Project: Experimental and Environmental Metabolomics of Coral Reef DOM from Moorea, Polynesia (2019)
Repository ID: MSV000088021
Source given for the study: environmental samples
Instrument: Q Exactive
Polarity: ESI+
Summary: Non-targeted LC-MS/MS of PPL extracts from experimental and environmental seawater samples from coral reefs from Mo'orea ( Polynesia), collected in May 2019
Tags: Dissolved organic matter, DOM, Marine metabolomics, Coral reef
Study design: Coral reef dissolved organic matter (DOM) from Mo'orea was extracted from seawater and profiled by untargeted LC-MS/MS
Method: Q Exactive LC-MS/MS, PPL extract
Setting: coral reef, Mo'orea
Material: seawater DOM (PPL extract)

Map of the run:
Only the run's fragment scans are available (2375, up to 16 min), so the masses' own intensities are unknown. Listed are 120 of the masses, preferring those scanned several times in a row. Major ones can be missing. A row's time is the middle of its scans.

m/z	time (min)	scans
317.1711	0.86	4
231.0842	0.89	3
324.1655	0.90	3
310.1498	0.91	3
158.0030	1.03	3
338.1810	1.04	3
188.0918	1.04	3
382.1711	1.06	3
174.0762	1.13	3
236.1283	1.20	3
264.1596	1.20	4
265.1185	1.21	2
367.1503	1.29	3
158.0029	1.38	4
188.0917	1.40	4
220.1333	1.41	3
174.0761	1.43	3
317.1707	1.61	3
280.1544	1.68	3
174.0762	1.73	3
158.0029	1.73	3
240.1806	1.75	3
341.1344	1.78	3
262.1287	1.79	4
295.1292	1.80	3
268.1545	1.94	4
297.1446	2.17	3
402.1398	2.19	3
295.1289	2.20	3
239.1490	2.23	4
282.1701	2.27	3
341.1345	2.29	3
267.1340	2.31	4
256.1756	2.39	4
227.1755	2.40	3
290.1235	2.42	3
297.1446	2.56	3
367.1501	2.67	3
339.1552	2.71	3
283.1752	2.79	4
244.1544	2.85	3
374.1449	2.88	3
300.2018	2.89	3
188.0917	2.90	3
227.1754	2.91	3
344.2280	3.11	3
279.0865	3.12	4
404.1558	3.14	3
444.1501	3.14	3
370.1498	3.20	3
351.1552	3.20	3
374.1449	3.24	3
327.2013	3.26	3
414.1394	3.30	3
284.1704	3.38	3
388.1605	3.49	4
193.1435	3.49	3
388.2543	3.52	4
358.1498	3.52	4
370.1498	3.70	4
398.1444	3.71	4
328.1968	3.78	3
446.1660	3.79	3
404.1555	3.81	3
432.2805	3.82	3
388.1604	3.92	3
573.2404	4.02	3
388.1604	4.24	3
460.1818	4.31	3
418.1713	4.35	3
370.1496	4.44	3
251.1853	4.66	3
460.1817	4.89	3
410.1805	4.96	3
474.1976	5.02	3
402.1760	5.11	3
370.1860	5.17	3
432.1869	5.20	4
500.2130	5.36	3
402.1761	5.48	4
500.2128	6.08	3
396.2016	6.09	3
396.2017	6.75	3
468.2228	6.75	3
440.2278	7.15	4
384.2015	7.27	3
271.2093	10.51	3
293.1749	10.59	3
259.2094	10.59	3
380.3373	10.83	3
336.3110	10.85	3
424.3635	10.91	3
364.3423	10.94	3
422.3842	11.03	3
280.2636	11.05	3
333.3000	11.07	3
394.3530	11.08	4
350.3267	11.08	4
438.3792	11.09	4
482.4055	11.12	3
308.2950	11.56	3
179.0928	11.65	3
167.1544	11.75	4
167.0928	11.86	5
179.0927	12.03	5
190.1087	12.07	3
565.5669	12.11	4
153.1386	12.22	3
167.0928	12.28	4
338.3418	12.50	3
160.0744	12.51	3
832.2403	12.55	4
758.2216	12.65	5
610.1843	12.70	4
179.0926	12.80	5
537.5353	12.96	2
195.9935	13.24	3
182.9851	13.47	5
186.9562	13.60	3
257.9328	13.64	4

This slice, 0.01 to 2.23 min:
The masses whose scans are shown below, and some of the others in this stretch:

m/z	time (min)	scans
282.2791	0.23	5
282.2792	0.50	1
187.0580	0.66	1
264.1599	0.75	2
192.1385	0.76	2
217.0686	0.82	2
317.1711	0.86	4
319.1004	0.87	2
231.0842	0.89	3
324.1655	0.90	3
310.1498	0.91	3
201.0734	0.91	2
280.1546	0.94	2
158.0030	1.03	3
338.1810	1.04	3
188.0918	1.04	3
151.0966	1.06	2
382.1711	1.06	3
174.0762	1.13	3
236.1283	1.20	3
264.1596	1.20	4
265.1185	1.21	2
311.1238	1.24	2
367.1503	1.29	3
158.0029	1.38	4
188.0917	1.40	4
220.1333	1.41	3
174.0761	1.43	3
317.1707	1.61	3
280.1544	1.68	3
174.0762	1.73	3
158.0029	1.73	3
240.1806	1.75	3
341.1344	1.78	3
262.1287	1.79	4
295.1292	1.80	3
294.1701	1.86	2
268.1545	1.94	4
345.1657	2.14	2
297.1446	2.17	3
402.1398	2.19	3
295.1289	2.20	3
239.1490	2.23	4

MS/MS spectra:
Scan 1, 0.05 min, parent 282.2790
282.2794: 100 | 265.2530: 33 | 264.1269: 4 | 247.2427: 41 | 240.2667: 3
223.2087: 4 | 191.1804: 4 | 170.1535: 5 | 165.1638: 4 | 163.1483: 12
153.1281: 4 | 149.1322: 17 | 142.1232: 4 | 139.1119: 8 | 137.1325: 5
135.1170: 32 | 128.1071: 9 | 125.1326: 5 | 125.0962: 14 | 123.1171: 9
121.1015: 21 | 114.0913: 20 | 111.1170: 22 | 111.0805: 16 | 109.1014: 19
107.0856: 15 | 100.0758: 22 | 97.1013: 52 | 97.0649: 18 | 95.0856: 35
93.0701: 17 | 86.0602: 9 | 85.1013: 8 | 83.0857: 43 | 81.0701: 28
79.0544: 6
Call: Tentatively the lipid FA 18:1 amide (C18H35NO, [M+H]+). (p = 0.64).
Annotated peaks: m/z 79.0544 C6H7+ | m/z 81.0701 C6H9+ | m/z 83.0857 C6H11+ (loss of C12H25NO) | m/z 85.1013 C6H13+ (loss of C12H23NO) | m/z 86.0602 C4H8NO+ (loss of C14H28) | m/z 93.0701 C7H9+ | m/z 95.0856 C7H11+ (loss of C11H25NO) | m/z 97.0649 C6H9O+ (loss of C12H27N) | m/z 97.1013 C7H13+ (loss of C11H23NO) | m/z 100.0758 C5H10NO+ (loss of C13H26) | m/z 107.0856 C8H11+ | m/z 109.1014 C8H13+ (loss of C10H23NO) | m/z 111.0805 C7H11O+ (loss of C11H25N) | m/z 111.1170 C8H15+ (loss of C10H21NO) | m/z 114.0913 C6H12NO+ (loss of C12H24) | m/z 121.1015 C9H13+ | m/z 123.1171 C9H15+ (loss of C9H21NO) | m/z 125.0962 C8H13O+ (loss of C10H23N) | m/z 125.1326 C9H17+ (loss of C9H19NO) | m/z 128.1071 C7H14NO+ (loss of C11H22) | m/z 135.1170 C10H15+ | m/z 137.1325 C10H17+ (loss of C8H19NO) | m/z 139.1119 C9H15O+ (loss of C9H21N) | m/z 142.1232 C8H16NO+ (loss of C10H20) | m/z 149.1322 C11H17+ | m/z 153.1281 C10H17O+ (loss of C8H19N) | m/z 165.1638 C12H21+ (loss of C6H15NO) | m/z 170.1535 C10H20NO+ (loss of C8H16) | m/z 247.2427 C18H31+ (loss of H2O + NH3) | m/z 265.2530 C18H33O+ (loss of NH3) | m/z 282.2794 C18H36NO+ (precursor)

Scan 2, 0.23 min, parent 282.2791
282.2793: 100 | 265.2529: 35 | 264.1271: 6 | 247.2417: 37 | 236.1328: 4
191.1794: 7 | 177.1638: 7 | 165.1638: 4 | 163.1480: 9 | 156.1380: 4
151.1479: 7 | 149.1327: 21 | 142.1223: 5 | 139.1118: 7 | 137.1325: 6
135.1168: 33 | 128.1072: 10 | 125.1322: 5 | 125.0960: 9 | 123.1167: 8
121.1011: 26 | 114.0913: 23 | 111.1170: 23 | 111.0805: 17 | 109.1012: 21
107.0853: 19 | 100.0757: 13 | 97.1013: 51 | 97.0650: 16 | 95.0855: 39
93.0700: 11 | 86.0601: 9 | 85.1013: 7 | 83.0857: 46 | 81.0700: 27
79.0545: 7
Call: Tentatively the lipid FA 18:1 amide (C18H35NO, [M+H]+). (p = 0.64).
Annotated peaks: m/z 79.0545 C6H7+ | m/z 81.0700 C6H9+ | m/z 83.0857 C6H11+ (loss of C12H25NO) | m/z 85.1013 C6H13+ (loss of C12H23NO) | m/z 86.0601 C4H8NO+ (loss of C14H28) | m/z 93.0700 C7H9+ | m/z 95.0855 C7H11+ (loss of C11H25NO) | m/z 97.0650 C6H9O+ (loss of C12H27N) | m/z 97.1013 C7H13+ (loss of C11H23NO) | m/z 100.0757 C5H10NO+ (loss of C13H26) | m/z 107.0853 C8H11+ | m/z 109.1012 C8H13+ (loss of C10H23NO) | m/z 111.0805 C7H11O+ (loss of C11H25N) | m/z 111.1170 C8H15+ (loss of C10H21NO) | m/z 114.0913 C6H12NO+ (loss of C12H24) | m/z 121.1011 C9H13+ | m/z 123.1167 C9H15+ (loss of C9H21NO) | m/z 125.0960 C8H13O+ (loss of C10H23N) | m/z 125.1322 C9H17+ (loss of C9H19NO) | m/z 128.1072 C7H14NO+ (loss of C11H22) | m/z 135.1168 C10H15+ | m/z 137.1325 C10H17+ (loss of C8H19NO) | m/z 139.1118 C9H15O+ (loss of C9H21N) | m/z 142.1223 C8H16NO+ (loss of C10H20) | m/z 149.1327 C11H17+ | m/z 151.1479 C11H19+ (loss of C7H17NO) | m/z 156.1380 C9H18NO+ (loss of C9H18) | m/z 165.1638 C12H21+ (loss of C6H15NO) | m/z 247.2417 C18H31+ (loss of H2O + NH3) | m/z 265.2529 C18H33O+ (loss of NH3) | m/z 282.2793 C18H36NO+ (precursor)

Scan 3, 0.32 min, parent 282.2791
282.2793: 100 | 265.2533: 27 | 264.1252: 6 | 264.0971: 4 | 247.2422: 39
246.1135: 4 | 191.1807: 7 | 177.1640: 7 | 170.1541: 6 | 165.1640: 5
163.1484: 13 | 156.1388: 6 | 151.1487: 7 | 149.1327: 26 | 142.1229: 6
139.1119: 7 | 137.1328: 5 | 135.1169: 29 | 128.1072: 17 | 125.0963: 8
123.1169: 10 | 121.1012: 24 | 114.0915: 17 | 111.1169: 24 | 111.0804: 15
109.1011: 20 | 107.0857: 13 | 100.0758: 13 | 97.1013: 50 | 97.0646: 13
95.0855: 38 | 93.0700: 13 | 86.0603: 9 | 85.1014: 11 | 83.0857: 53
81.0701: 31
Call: Tentatively the lipid FA 18:1 amide (C18H35NO, [M+H]+). (p = 0.64).
Annotated peaks: m/z 81.0701 C6H9+ | m/z 83.0857 C6H11+ (loss of C12H25NO) | m/z 85.1014 C6H13+ (loss of C12H23NO) | m/z 86.0603 C4H8NO+ (loss of C14H28) | m/z 93.0700 C7H9+ | m/z 95.0855 C7H11+ (loss of C11H25NO) | m/z 97.0646 C6H9O+ (loss of C12H27N) | m/z 97.1013 C7H13+ (loss of C11H23NO) | m/z 100.0758 C5H10NO+ (loss of C13H26) | m/z 107.0857 C8H11+ | m/z 109.1011 C8H13+ (loss of C10H23NO) | m/z 111.0804 C7H11O+ (loss of C11H25N) | m/z 111.1169 C8H15+ (loss of C10H21NO) | m/z 114.0915 C6H12NO+ (loss of C12H24) | m/z 121.1012 C9H13+ | m/z 123.1169 C9H15+ (loss of C9H21NO) | m/z 125.0963 C8H13O+ (loss of C10H23N) | m/z 128.1072 C7H14NO+ (loss of C11H22) | m/z 135.1169 C10H15+ | m/z 137.1328 C10H17+ (loss of C8H19NO) | m/z 139.1119 C9H15O+ (loss of C9H21N) | m/z 142.1229 C8H16NO+ (loss of C10H20) | m/z 149.1327 C11H17+ | m/z 151.1487 C11H19+ (loss of C7H17NO) | m/z 156.1388 C9H18NO+ (loss of C9H18) | m/z 165.1640 C12H21+ (loss of C6H15NO) | m/z 170.1541 C10H20NO+ (loss of C8H16) | m/z 247.2422 C18H31+ (loss of H2O + NH3) | m/z 265.2533 C18H33O+ (loss of NH3) | m/z 282.2793 C18H36NO+ (precursor)

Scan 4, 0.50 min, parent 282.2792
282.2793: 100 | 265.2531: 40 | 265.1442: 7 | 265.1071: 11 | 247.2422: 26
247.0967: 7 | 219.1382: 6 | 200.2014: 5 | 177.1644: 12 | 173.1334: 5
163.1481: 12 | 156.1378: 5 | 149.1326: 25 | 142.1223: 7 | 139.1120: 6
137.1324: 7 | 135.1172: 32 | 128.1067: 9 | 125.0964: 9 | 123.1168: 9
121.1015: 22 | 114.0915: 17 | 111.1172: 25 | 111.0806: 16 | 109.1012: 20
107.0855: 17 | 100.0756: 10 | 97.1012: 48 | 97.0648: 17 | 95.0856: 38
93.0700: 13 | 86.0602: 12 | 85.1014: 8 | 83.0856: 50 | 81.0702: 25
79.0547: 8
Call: Tentatively the lipid FA 18:1 amide (C18H35NO, [M+H]+). (p = 0.63).
Annotated peaks: m/z 79.0547 C6H7+ | m/z 81.0702 C6H9+ | m/z 83.0856 C6H11+ (loss of C12H25NO) | m/z 85.1014 C6H13+ (loss of C12H23NO) | m/z 86.0602 C4H8NO+ (loss of C14H28) | m/z 93.0700 C7H9+ | m/z 95.0856 C7H11+ (loss of C11H25NO) | m/z 97.0648 C6H9O+ (loss of C12H27N) | m/z 97.1012 C7H13+ (loss of C11H23NO) | m/z 100.0756 C5H10NO+ (loss of C13H26) | m/z 107.0855 C8H11+ | m/z 109.1012 C8H13+ (loss of C10H23NO) | m/z 111.0806 C7H11O+ (loss of C11H25N) | m/z 111.1172 C8H15+ (loss of C10H21NO) | m/z 114.0915 C6H12NO+ (loss of C12H24) | m/z 121.1015 C9H13+ | m/z 123.1168 C9H15+ (loss of C9H21NO) | m/z 125.0964 C8H13O+ (loss of C10H23N) | m/z 128.1067 C7H14NO+ (loss of C11H22) | m/z 135.1172 C10H15+ | m/z 137.1324 C10H17+ (loss of C8H19NO) | m/z 139.1120 C9H15O+ (loss of C9H21N) | m/z 142.1223 C8H16NO+ (loss of C10H20) | m/z 149.1326 C11H17+ | m/z 156.1378 C9H18NO+ (loss of C9H18) | m/z 200.2014 C12H26NO+ (loss of C6H10) | m/z 247.2422 C18H31+ (loss of H2O + NH3) | m/z 265.2531 C18H33O+ (loss of NH3) | m/z 282.2793 C18H36NO+ (precursor)

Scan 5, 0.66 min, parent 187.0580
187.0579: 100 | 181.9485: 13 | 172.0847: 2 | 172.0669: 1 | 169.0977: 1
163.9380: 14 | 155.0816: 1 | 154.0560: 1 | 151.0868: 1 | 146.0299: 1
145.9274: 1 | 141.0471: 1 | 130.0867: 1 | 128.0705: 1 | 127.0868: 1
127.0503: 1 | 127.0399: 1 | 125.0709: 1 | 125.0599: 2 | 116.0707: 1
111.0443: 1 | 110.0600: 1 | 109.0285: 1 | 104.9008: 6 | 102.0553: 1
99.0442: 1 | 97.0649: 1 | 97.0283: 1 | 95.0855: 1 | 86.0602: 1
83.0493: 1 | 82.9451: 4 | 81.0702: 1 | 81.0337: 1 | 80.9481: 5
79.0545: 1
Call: Best ion formula, uncertain: C6H12NaO5+.

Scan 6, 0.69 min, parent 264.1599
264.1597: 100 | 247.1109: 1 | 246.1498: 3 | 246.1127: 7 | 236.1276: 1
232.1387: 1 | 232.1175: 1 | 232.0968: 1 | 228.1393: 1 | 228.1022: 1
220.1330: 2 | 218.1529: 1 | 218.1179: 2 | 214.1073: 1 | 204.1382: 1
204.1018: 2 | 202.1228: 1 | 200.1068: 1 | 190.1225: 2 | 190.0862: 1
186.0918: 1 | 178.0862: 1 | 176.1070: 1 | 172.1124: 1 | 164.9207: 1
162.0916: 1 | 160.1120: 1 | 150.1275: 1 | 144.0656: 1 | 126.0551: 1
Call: The ion is C15H22NO3+. (p = 0.95).
Annotated peaks: m/z 126.0551 C6H8NO2+ (loss of C9H14O) | m/z 144.0656 C6H10NO3+ (loss of C9H12) | m/z 150.1275 C10H16N+ (loss of C5H6O3) | m/z 160.1120 C11H14N+ (loss of C4H8O3) | m/z 162.0916 C10H12NO+ (loss of C5H10O2) | m/z 172.1124 C12H14N+ (loss of C3H8O3) | m/z 176.1070 C11H14NO+ (loss of C4H8O2) | m/z 178.0862 C10H12NO2+ (loss of C5H10O) | m/z 186.0918 C12H12NO+ | m/z 190.0862 C11H12NO2+ (loss of C4H10O) | m/z 190.1225 C12H16NO+ (loss of C3H6O2) | m/z 200.1068 C13H14NO+ | m/z 202.1228 C13H16NO+ (loss of C2H6O2) | m/z 204.1018 C12H14NO2+ (loss of C3H8O) | m/z 204.1382 C13H18NO+ (loss of C2H4O2) | m/z 218.1179 C13H16NO2+ (loss of C2H6O) | m/z 220.1330 C13H18NO2+ (loss of C2H4O) | m/z 228.1393 C15H18NO+ (loss of 2 H2O) | m/z 236.1276 C13H18NO3+ (loss of C2H4) | m/z 246.1498 C15H20NO2+ (loss of H2O) | m/z 264.1597 C15H22NO3+ (precursor)

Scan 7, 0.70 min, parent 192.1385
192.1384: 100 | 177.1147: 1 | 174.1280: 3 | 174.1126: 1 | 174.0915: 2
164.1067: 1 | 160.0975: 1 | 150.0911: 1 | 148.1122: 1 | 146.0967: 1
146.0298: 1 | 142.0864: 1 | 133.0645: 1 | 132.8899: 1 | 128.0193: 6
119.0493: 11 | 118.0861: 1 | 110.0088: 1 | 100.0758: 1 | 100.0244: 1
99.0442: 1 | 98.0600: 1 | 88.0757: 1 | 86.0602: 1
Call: Likely DEET, CCN(CC)C(=O)c1cccc(C)c1 or a close isomer (C12H17NO, [M+H]+). (p = 0.86). Likely class: Benzene and substituted derivatives. A better scan would help confirm this.
Structure candidates for C12H17NO [M+H]+, most likely first: DEET, CCN(CC)C(=O)c1cccc(C)c1 0.46 | N,N-diethyl-4-methylbenzamide, CCN(CC)C(=O)c1ccc(C)cc1 0.04 | none of these 0.50
Annotated peaks: m/z 86.0602 C4H8NO+ (loss of C8H10) | m/z 88.0757 C4H10NO+ (loss of C8H8) | m/z 98.0600 C5H8NO+ (loss of C7H10) | m/z 100.0758 C5H10NO+ (loss of C7H8) | m/z 119.0493 C8H7O+ (loss of C4H11N) | m/z 133.0645 C9H9O+ (loss of C3H9N) | m/z 146.0967 C10H12N+ (loss of C2H6O) | m/z 148.1122 C10H14N+ (loss of C2H4O) | m/z 150.0911 C9H12NO+ (loss of C3H6) | m/z 164.1067 C10H14NO+ (loss of C2H4) | m/z 174.1280 C12H16N+ (loss of H2O) | m/z 192.1384 C12H18NO+ (precursor)

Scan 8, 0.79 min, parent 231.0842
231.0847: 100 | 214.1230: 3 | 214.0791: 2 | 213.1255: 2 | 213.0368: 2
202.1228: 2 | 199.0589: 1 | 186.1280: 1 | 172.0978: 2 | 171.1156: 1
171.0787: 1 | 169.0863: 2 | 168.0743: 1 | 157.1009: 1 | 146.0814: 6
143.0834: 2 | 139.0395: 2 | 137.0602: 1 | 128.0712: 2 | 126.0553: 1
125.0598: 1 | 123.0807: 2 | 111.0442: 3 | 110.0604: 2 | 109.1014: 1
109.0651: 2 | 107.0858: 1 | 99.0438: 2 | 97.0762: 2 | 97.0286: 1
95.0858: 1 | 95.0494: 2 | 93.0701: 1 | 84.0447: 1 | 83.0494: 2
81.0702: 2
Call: Best ion formula, uncertain: C8H16NaO6+. A better scan would help confirm this.

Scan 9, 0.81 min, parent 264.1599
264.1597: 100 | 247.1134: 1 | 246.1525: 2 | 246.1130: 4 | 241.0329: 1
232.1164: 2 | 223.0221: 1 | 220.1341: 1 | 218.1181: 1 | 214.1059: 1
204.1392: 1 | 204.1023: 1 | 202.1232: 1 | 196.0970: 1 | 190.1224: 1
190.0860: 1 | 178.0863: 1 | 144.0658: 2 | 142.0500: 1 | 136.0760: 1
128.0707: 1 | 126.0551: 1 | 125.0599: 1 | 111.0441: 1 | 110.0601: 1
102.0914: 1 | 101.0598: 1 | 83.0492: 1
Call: Best ion formula, uncertain: C15H22NO3+. (p = 0.65).
Annotated peaks: m/z 83.0492 C5H7O+ (loss of C10H15NO2) | m/z 101.0598 C5H9O2+ (loss of C10H13NO) | m/z 102.0914 C5H12NO+ (loss of C10H10O2) | m/z 110.0601 C6H8NO+ (loss of C9H14O2) | m/z 111.0441 C6H7O2+ (loss of C9H15NO) | m/z 125.0599 C7H9O2+ (loss of C8H13NO) | m/z 126.0551 C6H8NO2+ (loss of C9H14O) | m/z 128.0707 C6H10NO2+ (loss of C9H12O) | m/z 136.0760 C8H10NO+ (loss of C7H12O2) | m/z 142.0500 C6H8NO3+ (loss of C9H14) | m/z 144.0658 C6H10NO3+ (loss of C9H12) | m/z 178.0863 C10H12NO2+ (loss of C5H10O) | m/z 190.0860 C11H12NO2+ (loss of C4H10O) | m/z 190.1224 C12H16NO+ (loss of C3H6O2) | m/z 196.0970 C10H14NO3+ (loss of C5H8) | m/z 202.1232 C13H16NO+ (loss of C2H6O2) | m/z 204.1023 C12H14NO2+ (loss of C3H8O) | m/z 204.1392 C13H18NO+ (loss of C2H4O2) | m/z 218.1181 C13H16NO2+ (loss of C2H6O) | m/z 220.1341 C13H18NO2+ (loss of C2H4O) | m/z 264.1597 C15H22NO3+ (precursor)

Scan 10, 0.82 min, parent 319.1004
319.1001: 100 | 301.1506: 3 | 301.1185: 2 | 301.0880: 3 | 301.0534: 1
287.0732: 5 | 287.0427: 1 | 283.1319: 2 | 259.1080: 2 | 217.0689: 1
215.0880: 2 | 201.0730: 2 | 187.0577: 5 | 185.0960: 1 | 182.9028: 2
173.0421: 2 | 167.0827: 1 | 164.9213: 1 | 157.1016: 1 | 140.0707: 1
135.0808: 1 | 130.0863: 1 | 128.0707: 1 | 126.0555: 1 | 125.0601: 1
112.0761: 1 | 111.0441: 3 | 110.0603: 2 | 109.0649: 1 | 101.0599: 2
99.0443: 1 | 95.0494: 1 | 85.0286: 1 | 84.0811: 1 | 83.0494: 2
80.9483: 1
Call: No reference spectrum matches. Formula: undetermined. Neutral losses: CH4O to 287.0732, C5H8O4 to 187.0577, C6H10O4 to 173.0421. By mass alone: 157.1016 C12H13+, 140.0707 C7H10NO2+, 135.0808 C9H11O+, 130.0863 C6H12NO2+, 128.0707 C6H10NO2+, 126.0555 C6H8NO2+, 125.0601 C7H9O2+, 112.0761 C6H10NO+, 111.0441 C6H7O2+, 110.0603 C6H8NO+, 109.0649 C7H9O+, 101.0599 C5H9O2+, 99.0443 C5H7O2+, 95.0494 C6H7O+, 85.0286 C4H5O2+, 84.0811 C5H10N+, 83.0494 C5H7O+. Often a marker: 84.0811 (lysine or pipecolate immonium); isomers are possible.

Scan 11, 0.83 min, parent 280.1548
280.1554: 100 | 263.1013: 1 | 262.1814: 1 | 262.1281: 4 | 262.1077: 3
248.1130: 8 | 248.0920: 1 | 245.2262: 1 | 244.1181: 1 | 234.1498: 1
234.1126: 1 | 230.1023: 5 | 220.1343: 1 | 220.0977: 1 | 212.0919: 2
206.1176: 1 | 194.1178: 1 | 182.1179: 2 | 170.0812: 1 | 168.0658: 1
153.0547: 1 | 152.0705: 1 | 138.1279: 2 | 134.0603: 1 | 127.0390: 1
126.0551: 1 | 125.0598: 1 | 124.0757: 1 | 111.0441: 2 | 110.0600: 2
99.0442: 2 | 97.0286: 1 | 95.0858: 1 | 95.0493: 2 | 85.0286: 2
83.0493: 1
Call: The ion is C15H22NO4+. A better scan would help confirm this. (p = 0.91).
Annotated peaks: m/z 83.0493 C5H7O+ (loss of C10H15NO3) | m/z 85.0286 C4H5O2+ (loss of C11H17NO2) | m/z 95.0493 C6H7O+ (loss of C9H15NO3) | m/z 95.0858 C7H11+ (loss of C8H11NO4) | m/z 97.0286 C5H5O2+ (loss of C10H17NO2) | m/z 99.0442 C5H7O2+ (loss of C10H15NO2) | m/z 110.0600 C6H8NO+ (loss of C9H14O3) | m/z 111.0441 C6H7O2+ (loss of C9H15NO2) | m/z 124.0757 C7H10NO+ (loss of C8H12O3) | m/z 125.0598 C7H9O2+ (loss of C8H13NO2) | m/z 126.0551 C6H8NO2+ (loss of C9H14O2) | m/z 127.0390 C6H7O3+ (loss of C9H15NO) | m/z 134.0603 C8H8NO+ (loss of C7H14O3) | m/z 138.1279 C9H16N+ (loss of C6H6O4) | m/z 152.0705 C8H10NO2+ (loss of C7H12O2) | m/z 153.0547 C8H9O3+ (loss of C7H13NO) | m/z 168.0658 C8H10NO3+ (loss of C7H12O) | m/z 170.0812 C8H12NO3+ (loss of C7H10O) | m/z 182.1179 C10H16NO2+ (loss of C5H6O2) | m/z 194.1178 C11H16NO2+ (loss of C4H6O2) | m/z 206.1176 C12H16NO2+ (loss of C3H6O2) | m/z 212.0919 C10H14NO4+ (loss of C5H8) | m/z 220.0977 C12H14NO3+ (loss of C3H8O) | m/z 220.1343 C13H18NO2+ (loss of C2H4O2) | m/z 234.1126 C13H16NO3+ (loss of C2H6O) | m/z 234.1498 C14H20NO2+ (loss of CH2O2) | m/z 280.1554 C15H22NO4+ (precursor)

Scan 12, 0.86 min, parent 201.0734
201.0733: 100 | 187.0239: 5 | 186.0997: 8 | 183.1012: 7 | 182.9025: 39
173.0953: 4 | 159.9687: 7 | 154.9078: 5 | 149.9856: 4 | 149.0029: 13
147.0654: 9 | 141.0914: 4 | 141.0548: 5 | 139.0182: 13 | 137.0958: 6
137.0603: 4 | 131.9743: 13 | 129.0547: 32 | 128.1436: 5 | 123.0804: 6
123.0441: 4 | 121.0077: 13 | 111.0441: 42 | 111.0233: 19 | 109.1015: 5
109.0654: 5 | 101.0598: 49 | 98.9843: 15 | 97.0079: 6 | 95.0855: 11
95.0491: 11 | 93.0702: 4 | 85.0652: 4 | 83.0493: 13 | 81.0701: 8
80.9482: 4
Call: Ion C7H14NaO5+, likely [M+Na]+ of C7H14O5; structure open. A better scan would help confirm this. (p = 0.73).
Annotated peaks: m/z 81.0701 C6H9+ | m/z 83.0493 C5H7O+ | m/z 85.0652 C5H9O+ (loss of C2H5NaO4) | m/z 93.0702 C7H9+ | m/z 95.0491 C6H7O+ | m/z 101.0598 C5H9O2+ (loss of C2H5NaO3) | m/z 109.0654 C7H9O+ | m/z 111.0441 C6H7O2+ | m/z 123.0441 C7H7O2+ | m/z 129.0547 C6H9O3+ | m/z 141.0548 C7H9O3+ | m/z 147.0654 C6H11O4+ (loss of CH3NaO) | m/z 201.0733 C7H14NaO5+ (precursor)

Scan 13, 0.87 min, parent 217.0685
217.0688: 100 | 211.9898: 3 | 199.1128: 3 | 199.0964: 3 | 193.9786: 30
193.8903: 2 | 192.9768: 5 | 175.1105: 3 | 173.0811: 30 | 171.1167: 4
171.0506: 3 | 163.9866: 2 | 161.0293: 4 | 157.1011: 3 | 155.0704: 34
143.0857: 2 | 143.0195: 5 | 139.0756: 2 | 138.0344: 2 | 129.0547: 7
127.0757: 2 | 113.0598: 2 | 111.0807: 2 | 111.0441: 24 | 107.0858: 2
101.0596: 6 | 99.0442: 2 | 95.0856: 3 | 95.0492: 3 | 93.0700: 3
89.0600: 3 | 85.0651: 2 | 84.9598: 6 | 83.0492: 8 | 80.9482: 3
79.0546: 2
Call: Ion C7H14NaO6+, likely [M+Na]+ of C7H14O6; structure open.

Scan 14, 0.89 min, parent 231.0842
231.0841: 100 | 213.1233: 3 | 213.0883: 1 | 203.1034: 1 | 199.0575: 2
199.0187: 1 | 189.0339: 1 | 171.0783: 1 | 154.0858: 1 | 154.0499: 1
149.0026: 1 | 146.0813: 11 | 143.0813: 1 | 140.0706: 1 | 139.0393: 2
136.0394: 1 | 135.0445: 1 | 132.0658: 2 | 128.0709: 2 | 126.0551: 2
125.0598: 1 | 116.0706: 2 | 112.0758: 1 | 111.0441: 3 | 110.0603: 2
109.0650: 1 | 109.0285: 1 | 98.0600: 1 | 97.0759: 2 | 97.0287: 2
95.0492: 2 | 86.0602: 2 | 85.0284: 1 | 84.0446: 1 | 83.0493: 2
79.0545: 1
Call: Best ion formula, uncertain: C8H16NaO6+.

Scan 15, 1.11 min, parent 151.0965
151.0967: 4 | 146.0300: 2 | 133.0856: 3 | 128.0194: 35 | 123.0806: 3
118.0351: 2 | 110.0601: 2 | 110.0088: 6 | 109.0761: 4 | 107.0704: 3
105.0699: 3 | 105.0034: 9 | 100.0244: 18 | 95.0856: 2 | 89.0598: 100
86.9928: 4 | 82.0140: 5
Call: Likely Triethylene glycol, OCCOCCOCCO (C6H14O4, [M+H]+). (p = 0.80). Likely class: Organooxygen compounds.
Structure candidates for C6H14O4 [M+H]+, most likely first: Triethylene glycol, OCCOCCOCCO 0.80 | none of these 0.20
Annotated peaks: m/z 89.0598 C4H9O2+ (piece *CCOCCO) | m/z 151.0967 C6H15O4+ (precursor)

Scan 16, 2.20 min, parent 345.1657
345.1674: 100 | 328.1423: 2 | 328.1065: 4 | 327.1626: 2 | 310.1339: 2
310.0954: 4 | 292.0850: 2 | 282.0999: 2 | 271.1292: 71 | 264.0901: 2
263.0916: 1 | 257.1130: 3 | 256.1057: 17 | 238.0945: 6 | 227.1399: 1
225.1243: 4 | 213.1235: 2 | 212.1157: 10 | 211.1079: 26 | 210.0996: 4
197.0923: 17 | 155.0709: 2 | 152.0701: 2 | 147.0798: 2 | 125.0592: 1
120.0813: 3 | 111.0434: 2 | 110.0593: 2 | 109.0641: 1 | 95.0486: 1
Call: Ion C15H25N2O7+, likely [M+H]+ of C15H24N2O7; structure open. (p = 0.85). Likely class: Carboxylic acids and derivatives.
Annotated peaks: m/z 197.0923 C9H13N2O3+ (loss of C6H12O4) | m/z 211.1079 C10H15N2O3+ (loss of C5H10O4) | m/z 212.1157 C10H16N2O3+• | m/z 225.1243 C11H17N2O3+ (loss of C4H8O4) | m/z 256.1057 C11H16N2O5+• | m/z 271.1292 C12H19N2O5+ (loss of C3H6O2) | m/z 345.1674 C15H25N2O7+ (precursor)

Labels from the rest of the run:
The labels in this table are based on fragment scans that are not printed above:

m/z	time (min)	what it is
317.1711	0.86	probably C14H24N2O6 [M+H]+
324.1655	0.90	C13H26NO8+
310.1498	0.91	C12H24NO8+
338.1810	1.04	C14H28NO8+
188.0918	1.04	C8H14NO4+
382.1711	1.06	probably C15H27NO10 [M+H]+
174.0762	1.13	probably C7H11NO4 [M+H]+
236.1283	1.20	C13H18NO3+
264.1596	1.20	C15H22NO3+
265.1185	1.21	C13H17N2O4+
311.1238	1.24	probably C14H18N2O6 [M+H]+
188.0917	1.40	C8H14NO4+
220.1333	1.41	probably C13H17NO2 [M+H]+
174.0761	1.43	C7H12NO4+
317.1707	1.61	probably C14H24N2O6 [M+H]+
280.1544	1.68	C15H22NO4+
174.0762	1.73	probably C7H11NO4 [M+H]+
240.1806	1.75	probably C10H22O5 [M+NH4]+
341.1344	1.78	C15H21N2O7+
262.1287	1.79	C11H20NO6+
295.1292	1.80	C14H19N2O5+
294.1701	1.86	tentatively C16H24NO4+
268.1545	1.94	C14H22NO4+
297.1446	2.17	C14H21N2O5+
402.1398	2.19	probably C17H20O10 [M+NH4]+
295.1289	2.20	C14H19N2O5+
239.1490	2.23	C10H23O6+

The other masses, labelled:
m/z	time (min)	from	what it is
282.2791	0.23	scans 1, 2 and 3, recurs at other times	tentatively FA 18:1 amide, C18H35NO [M+H]+, usually a lab contaminant (perhaps background, or a peak's tail)
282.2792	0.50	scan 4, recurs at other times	tentatively FA 18:1 amide, C18H35NO [M+H]+, usually a lab contaminant (perhaps background, or a peak's tail)
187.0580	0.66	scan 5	tentatively C6H12NaO5+
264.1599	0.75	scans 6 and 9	C15H22NO3+
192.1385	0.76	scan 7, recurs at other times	likely DEET or an isomer, C12H17NO [M+H]+ (perhaps background, or a peak's tail)
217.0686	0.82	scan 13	probably C7H14O6 [M+Na]+
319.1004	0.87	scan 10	unassigned
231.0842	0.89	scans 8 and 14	tentatively C8H16NaO6+
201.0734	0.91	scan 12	probably C7H14O5 [M+Na]+
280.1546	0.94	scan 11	probably C15H22NO4+
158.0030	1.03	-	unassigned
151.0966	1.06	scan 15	likely Triethylene glycol, C6H14O4 [M+H]+, usually a lab contaminant
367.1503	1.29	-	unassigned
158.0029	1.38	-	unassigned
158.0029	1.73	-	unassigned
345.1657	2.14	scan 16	probably C15H24N2O7 [M+H]+